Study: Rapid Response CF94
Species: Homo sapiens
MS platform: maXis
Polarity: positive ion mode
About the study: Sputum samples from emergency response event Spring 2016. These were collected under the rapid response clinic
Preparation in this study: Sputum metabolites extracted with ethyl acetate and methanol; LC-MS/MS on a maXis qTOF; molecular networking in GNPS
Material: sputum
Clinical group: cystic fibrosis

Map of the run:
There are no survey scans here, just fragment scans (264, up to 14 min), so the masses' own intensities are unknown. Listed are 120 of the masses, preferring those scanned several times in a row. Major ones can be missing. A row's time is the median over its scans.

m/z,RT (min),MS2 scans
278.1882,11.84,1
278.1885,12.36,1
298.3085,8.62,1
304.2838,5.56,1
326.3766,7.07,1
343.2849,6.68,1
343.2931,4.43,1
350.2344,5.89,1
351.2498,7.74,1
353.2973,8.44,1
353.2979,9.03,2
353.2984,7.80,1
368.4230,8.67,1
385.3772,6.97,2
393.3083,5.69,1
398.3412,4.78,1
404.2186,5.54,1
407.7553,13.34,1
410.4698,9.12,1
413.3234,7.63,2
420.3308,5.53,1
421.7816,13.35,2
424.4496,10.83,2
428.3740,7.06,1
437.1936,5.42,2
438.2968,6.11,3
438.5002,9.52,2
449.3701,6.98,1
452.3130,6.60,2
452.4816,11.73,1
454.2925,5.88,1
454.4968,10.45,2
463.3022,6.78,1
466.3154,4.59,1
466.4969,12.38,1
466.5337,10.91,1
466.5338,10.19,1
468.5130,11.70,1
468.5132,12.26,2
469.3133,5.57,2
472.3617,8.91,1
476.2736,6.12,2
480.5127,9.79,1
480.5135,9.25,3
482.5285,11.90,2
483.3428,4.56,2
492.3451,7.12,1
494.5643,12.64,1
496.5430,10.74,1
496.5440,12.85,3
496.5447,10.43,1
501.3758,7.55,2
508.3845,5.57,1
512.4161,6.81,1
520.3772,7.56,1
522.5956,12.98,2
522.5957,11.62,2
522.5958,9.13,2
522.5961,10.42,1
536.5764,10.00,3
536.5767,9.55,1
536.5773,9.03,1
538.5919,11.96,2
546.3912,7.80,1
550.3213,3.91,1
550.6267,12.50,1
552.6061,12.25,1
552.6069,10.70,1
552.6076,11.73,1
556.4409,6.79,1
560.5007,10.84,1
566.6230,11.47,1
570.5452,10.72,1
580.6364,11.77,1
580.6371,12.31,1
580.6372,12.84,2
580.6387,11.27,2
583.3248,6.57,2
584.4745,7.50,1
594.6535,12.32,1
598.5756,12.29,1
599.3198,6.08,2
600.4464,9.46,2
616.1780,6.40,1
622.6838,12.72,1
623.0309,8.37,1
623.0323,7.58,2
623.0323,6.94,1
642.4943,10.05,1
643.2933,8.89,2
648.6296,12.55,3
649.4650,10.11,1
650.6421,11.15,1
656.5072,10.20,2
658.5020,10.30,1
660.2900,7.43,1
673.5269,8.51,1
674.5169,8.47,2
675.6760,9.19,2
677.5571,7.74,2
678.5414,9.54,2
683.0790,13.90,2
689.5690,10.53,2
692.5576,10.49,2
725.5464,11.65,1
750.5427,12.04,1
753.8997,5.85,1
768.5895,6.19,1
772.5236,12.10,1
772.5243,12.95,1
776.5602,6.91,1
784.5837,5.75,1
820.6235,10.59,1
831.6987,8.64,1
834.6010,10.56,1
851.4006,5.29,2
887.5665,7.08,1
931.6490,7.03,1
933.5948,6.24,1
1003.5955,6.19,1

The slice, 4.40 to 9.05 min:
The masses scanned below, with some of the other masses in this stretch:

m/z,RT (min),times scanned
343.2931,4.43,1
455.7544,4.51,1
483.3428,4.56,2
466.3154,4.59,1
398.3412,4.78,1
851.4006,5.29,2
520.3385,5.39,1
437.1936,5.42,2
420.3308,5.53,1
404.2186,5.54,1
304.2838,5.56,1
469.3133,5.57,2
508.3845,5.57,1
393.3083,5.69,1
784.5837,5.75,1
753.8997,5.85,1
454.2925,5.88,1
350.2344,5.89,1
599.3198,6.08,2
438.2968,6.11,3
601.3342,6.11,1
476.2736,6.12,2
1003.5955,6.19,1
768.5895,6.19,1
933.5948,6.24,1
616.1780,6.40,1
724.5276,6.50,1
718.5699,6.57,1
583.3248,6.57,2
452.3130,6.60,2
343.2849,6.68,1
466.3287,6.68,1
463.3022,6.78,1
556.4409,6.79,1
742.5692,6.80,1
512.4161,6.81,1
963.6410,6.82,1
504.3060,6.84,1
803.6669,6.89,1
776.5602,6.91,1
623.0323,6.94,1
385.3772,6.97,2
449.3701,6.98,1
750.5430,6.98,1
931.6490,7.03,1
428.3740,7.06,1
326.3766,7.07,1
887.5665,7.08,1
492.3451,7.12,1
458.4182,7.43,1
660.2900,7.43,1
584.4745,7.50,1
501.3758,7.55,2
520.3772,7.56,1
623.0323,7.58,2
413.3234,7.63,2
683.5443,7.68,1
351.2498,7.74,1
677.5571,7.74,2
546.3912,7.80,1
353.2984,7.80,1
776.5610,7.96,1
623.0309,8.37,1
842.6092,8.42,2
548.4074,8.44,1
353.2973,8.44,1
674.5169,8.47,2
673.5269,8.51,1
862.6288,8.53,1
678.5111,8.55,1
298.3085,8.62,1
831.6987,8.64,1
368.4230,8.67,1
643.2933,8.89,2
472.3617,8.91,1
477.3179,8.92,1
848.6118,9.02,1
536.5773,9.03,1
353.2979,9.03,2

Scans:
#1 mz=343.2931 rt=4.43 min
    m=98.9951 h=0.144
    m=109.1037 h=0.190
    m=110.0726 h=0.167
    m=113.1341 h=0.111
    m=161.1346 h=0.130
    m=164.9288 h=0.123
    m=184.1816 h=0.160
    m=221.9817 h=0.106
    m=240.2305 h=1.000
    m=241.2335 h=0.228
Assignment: Best ion formula, uncertain: C19H39N2O3+.

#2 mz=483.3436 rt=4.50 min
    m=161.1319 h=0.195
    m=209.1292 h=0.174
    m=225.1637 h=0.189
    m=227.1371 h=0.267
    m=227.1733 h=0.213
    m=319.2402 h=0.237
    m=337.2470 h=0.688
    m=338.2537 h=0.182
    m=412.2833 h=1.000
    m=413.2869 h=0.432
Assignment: [M+NH4]+ of C26H43NO6; a weak lead is glycocholic acid, CC(CCC(=O)NCC(=O)O)C1CCC2C3C(O)CC4CC(O)CCC4(C)C3CC(O)C12C or something close to it.

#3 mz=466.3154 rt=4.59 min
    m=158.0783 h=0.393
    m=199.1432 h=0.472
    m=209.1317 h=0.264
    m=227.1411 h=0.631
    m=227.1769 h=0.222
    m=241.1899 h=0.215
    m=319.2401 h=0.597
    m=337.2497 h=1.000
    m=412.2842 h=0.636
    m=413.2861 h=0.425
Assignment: Appears at about the same time as scan 2, and together they fit one molecule, C26H43NO6, as [M+NH4]+ there and [M+H]+ here. Likely glycocholic acid, CC(CCC(=O)NCC(=O)O)C1CCC2C3C(O)CC4CC(O)CCC4(C)C3CC(O)C12C (C26H43NO6, [M+H]+).

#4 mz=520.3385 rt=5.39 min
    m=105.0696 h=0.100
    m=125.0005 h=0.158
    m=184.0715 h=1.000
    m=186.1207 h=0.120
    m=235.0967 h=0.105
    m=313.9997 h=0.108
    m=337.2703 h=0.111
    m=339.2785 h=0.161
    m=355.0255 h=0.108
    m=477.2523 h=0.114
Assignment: Best ion formula, uncertain: C26H51NO7P+.

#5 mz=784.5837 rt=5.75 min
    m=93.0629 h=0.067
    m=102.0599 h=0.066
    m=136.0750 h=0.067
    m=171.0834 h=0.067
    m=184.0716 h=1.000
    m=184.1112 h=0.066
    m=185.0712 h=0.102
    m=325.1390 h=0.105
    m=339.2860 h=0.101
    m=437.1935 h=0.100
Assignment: Best ion formula, uncertain: C44H83NO8P+.

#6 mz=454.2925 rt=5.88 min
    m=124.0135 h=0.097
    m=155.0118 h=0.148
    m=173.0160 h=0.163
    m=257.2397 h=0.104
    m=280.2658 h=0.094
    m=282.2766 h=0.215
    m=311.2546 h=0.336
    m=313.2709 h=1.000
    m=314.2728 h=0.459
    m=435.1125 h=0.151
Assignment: Ion formula C21H45NO7P+; adduct and structure open.

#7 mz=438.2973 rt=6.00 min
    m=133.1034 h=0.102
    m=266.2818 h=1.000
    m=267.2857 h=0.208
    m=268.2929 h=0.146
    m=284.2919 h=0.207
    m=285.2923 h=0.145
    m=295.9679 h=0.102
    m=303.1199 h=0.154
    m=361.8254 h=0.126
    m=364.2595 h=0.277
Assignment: Ion formula C21H45NO6P+; adduct and structure open.

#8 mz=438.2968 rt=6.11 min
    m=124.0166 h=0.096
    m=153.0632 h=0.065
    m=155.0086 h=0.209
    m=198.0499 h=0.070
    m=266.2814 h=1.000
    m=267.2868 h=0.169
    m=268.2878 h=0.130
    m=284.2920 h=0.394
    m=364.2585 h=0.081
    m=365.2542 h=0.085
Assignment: Ion formula C21H45NO6P+; adduct and structure open.

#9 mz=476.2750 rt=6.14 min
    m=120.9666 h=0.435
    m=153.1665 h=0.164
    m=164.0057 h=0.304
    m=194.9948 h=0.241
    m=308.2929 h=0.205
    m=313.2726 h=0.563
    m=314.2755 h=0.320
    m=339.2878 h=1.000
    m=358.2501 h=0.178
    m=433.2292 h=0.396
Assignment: Best ion formula, uncertain: C21H44NNaO7P+.

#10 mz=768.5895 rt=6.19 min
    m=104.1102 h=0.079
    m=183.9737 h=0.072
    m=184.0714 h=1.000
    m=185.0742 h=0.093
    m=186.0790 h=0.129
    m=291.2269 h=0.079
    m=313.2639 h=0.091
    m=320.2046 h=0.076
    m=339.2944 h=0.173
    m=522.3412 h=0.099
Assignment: Ion formula C44H83NO7P+; adduct and structure open.

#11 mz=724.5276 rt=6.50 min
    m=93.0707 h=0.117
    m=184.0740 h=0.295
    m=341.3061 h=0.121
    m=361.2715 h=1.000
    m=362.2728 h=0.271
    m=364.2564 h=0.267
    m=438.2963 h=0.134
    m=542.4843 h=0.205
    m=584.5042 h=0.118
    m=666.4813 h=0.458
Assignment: Best ion formula, uncertain: C41H75NO7P+.

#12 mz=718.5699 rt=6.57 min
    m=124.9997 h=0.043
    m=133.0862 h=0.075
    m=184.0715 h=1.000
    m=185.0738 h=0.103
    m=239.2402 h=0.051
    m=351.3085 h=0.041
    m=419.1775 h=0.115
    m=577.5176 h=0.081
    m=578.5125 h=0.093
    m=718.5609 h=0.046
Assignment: Best ion formula, uncertain: C40H81NO7P+.

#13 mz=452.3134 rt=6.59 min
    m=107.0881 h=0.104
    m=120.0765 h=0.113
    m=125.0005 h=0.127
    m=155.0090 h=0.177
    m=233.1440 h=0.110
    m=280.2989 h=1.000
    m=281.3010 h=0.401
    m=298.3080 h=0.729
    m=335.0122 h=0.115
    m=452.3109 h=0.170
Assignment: Best ion formula, uncertain: C22H47NO6P+.

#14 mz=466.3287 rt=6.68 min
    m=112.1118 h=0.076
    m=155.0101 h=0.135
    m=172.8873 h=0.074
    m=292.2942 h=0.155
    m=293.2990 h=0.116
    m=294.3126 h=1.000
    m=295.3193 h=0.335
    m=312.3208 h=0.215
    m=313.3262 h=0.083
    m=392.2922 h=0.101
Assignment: Ion formula C23H49NO6P+; adduct and structure open.

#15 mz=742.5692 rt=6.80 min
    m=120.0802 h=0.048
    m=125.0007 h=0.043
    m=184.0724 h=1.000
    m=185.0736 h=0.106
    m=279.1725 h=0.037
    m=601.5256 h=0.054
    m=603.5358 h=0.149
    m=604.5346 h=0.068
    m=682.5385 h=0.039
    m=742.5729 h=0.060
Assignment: C42H81NO7P+; most likely C42H80NO7P as [M+H]+. No structure assigned.
Peak formulas, by exact mass: 120.0802 C8H10N+ | 125.0007 C2H6O4P+ | 603.5358 C39H71O4+ | 742.5729 C42H81NO7P+ precursor

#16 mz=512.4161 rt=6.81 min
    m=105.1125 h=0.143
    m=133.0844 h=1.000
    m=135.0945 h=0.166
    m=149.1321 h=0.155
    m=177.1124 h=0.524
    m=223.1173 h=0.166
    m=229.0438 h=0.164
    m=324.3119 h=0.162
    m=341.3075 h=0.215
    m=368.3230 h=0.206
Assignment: C26H58NO8+; most likely C26H54O8 as [M+NH4]+. No structure assigned. Much of the strong signal is not assigned to this ion.

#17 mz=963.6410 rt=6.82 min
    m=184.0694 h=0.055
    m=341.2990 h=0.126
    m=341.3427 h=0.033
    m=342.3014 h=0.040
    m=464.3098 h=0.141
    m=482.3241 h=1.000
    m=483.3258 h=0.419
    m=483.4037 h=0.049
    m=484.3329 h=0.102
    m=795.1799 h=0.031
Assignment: A weak lead: LPE 18:0, C23H48NO7P, [2M+H]+. Another ion of the same compound would help confirm this.
Peak formulas, by exact mass: 483.4037 C29H55O5+

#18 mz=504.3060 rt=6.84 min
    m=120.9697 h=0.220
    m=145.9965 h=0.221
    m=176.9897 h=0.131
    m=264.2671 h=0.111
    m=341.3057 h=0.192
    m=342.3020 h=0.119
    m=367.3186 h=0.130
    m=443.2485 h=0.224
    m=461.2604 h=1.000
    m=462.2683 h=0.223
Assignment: Appears at about the same time as scan 17, and the two masses fit one molecule, C23H48NO7P, as [2M+H]+ there and [M+Na]+ here. So this ion is probably C23H48NNaO7P+.

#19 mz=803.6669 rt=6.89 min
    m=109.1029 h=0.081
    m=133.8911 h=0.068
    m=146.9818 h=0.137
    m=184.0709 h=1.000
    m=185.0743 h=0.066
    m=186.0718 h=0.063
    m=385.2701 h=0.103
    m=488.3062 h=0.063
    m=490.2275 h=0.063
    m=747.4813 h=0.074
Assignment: Best ion formula, uncertain: C45H92N2O7P+.

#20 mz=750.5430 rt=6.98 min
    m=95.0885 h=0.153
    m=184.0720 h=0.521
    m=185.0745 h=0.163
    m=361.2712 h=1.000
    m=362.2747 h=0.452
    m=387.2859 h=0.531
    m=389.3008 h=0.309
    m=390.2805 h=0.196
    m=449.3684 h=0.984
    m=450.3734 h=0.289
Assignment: Ion formula C43H77NO7P+; adduct and structure open.

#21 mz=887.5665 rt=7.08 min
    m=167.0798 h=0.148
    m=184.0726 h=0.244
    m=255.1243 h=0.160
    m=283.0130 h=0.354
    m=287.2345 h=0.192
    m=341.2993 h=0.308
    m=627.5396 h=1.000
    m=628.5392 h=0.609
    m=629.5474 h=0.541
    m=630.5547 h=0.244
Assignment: Best ion formula, uncertain: C47H84O13P+.

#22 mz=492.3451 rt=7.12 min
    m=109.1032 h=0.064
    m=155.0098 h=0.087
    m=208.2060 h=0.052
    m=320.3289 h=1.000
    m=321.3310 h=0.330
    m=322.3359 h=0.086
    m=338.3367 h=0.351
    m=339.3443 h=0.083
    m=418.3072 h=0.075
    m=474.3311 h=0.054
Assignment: Ion formula C25H51NO6P+; adduct and structure open.

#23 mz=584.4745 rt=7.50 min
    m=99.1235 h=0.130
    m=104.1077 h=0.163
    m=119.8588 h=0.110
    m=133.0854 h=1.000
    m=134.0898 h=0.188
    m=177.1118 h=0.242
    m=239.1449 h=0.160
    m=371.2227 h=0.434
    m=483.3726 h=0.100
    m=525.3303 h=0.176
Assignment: C30H66NO9+; most likely C30H62O9 as [M+NH4]+. No structure assigned.
Peak formulas, by exact mass: 133.0854 C6H13O3+ | 177.1118 C8H17O4+
Possible structures for C30H62O9 [M+NH4]+ (probability): CCCCCCCCCCCCCCOCCOCCOCCOCCOCCOCCOCCOCCO (0.45) | CCCCCCCCOCCOCCOCCOCCOCCOCCOCCOCCOCCCCCC (0.05) | CCCCCCCOCCOCCOCCOCCOCCOCCOCCOCCOCCCCCCC (0.04) | CCCCCCCCCCOCCOCCOCCOCCOCCOCCOCCOCCOCCCC (0.04) | other (0.42)

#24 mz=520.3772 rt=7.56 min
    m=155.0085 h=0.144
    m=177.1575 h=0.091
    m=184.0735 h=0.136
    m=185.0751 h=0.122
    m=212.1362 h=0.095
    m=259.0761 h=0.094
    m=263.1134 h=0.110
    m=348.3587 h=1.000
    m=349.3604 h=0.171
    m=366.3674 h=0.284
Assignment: Ion formula C27H55NO6P+; adduct and structure open. This scan alone may not settle the call.

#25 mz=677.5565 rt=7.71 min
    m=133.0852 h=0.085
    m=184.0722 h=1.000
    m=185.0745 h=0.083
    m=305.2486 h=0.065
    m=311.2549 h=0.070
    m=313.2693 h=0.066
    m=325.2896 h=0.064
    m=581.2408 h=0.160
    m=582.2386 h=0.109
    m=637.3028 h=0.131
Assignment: Best ion formula, uncertain: C37H78N2O6P+.

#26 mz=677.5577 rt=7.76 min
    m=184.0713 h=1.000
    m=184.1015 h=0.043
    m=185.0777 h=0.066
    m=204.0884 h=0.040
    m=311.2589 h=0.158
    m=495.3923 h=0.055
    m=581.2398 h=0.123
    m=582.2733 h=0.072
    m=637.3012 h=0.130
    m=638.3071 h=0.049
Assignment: Best ion formula, uncertain: C37H78N2O6P+.

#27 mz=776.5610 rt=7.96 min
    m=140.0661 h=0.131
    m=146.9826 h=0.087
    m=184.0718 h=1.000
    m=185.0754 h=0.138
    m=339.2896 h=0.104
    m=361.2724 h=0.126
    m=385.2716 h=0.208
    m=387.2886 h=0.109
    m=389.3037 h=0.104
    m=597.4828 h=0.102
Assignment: Best ion formula, uncertain: C45H79NO7P+.

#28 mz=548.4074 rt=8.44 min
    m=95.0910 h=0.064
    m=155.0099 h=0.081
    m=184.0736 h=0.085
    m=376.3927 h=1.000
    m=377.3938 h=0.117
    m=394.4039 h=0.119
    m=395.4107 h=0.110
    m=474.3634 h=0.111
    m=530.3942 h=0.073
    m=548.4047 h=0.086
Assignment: Probably LPE O-24:2, C29H58NO6P, as [M+H]+. This scan alone may not settle the call.
Peak formulas, by exact mass: 155.0099 C3H8O5P+ | 376.3927 C26H50N+ | 394.4039 C26H52NO+ | 548.4047 C29H59NO6P+ precursor

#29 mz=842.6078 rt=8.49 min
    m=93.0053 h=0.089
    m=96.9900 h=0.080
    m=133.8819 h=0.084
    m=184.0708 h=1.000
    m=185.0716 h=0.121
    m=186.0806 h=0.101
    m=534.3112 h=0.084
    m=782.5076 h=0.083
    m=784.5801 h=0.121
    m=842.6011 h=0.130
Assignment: Best ion formula, uncertain: C50H85NO7P+.

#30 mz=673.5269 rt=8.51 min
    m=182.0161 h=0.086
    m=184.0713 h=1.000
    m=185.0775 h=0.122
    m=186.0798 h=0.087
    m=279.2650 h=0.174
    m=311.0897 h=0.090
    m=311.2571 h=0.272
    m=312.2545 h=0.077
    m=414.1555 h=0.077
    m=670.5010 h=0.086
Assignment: Best ion formula, uncertain: C37H74N2O6P+.

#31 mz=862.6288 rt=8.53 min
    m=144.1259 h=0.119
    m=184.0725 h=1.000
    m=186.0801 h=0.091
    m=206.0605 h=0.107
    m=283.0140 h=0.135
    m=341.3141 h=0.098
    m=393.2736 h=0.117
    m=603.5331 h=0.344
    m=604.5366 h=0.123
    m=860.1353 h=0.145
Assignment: Best ion formula, uncertain: C50H89NO8P+.
Peak formulas, by exact mass: 206.0605 C14H8NO+ | 603.5331 C39H71O4+

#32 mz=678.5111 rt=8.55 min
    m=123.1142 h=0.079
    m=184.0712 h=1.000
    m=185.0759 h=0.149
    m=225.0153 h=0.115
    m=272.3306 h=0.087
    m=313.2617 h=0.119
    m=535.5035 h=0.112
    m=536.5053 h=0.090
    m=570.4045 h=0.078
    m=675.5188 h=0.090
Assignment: Best ion formula, uncertain: C36H73NO8P+.

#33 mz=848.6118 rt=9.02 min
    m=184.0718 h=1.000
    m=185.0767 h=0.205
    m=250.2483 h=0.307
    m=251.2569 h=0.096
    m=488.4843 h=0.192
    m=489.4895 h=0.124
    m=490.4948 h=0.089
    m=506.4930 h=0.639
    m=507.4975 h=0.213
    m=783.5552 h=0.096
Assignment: Best ion formula, uncertain: C49H87NO8P+.

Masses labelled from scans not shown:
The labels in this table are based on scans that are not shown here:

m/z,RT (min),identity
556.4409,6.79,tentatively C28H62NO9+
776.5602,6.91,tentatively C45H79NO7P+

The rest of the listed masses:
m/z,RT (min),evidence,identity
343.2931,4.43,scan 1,tentatively C19H39N2O3+
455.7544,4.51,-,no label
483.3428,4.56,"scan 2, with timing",probably [M+NH4]+ of the molecule that gives 466.3154 (likely glycocholic acid)
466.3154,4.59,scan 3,"likely glycocholic acid, C26H43NO6 [M+H]+"
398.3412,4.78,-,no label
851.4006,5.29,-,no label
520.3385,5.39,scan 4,tentatively C26H51NO7P+
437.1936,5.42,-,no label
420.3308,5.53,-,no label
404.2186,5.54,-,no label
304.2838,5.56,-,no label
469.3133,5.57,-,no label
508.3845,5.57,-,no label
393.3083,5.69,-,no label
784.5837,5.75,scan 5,tentatively C44H83NO8P+
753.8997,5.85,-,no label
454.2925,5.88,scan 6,probably C21H45NO7P+
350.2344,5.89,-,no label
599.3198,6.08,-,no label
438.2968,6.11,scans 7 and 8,probably C21H45NO6P+
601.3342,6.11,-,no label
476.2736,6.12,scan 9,tentatively C21H44NNaO7P+
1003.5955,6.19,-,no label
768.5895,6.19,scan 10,probably C44H83NO7P+
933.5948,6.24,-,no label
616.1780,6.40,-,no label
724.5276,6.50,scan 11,tentatively C41H75NO7P+
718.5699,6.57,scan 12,tentatively C40H81NO7P+
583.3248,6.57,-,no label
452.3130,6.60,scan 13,tentatively C22H47NO6P+
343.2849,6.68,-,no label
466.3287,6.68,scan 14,probably C23H49NO6P+
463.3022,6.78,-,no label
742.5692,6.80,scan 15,probably C42H80NO7P [M+H]+
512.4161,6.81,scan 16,probably C26H54O8 [M+NH4]+ (the spectrum may be mixed)
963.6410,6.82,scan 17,"tentatively LPE 18:0, C23H48NO7P [2M+H]+"
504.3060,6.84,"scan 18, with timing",probably [M+Na]+ of the molecule that gives 963.6410 (tentatively LPE 18:0)
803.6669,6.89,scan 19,tentatively C45H92N2O7P+
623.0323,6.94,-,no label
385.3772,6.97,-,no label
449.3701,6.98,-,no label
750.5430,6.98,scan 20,probably C43H77NO7P+
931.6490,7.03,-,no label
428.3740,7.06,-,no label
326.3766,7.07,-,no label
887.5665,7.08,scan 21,tentatively C47H84O13P+
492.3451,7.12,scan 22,probably C25H51NO6P+
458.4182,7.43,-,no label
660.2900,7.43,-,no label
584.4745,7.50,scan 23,probably C30H62O9 [M+NH4]+
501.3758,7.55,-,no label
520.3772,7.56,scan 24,probably C27H55NO6P+
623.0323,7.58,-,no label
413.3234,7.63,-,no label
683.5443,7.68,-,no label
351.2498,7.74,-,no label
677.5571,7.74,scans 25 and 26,tentatively C37H78N2O6P+
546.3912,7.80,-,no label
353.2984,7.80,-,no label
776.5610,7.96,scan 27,tentatively C45H79NO7P+
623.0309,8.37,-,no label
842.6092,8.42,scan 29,tentatively C50H85NO7P+
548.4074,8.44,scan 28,"likely LPE O-24:2, C29H58NO6P [M+H]+"
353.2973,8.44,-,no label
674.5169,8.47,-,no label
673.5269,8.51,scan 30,tentatively C37H74N2O6P+
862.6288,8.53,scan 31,tentatively C50H89NO8P+
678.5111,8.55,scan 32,tentatively C36H73NO8P+
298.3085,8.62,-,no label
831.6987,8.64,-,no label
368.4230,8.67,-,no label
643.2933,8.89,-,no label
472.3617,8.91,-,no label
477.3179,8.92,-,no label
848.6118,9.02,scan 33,tentatively C49H87NO8P+
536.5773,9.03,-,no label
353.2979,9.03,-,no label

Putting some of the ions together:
- At 4.59 min, 2 masses probably come from one molecule, likely glycocholic acid (C26H43NO6): 466.3154 [M+H]+ and 483.3428 [M+NH4]+.
- At 6.82 min, 2 masses probably come from one molecule, tentatively LPE 18:0 (C23H48NO7P): 963.6410 [2M+H]+ and 504.3060 [M+Na]+.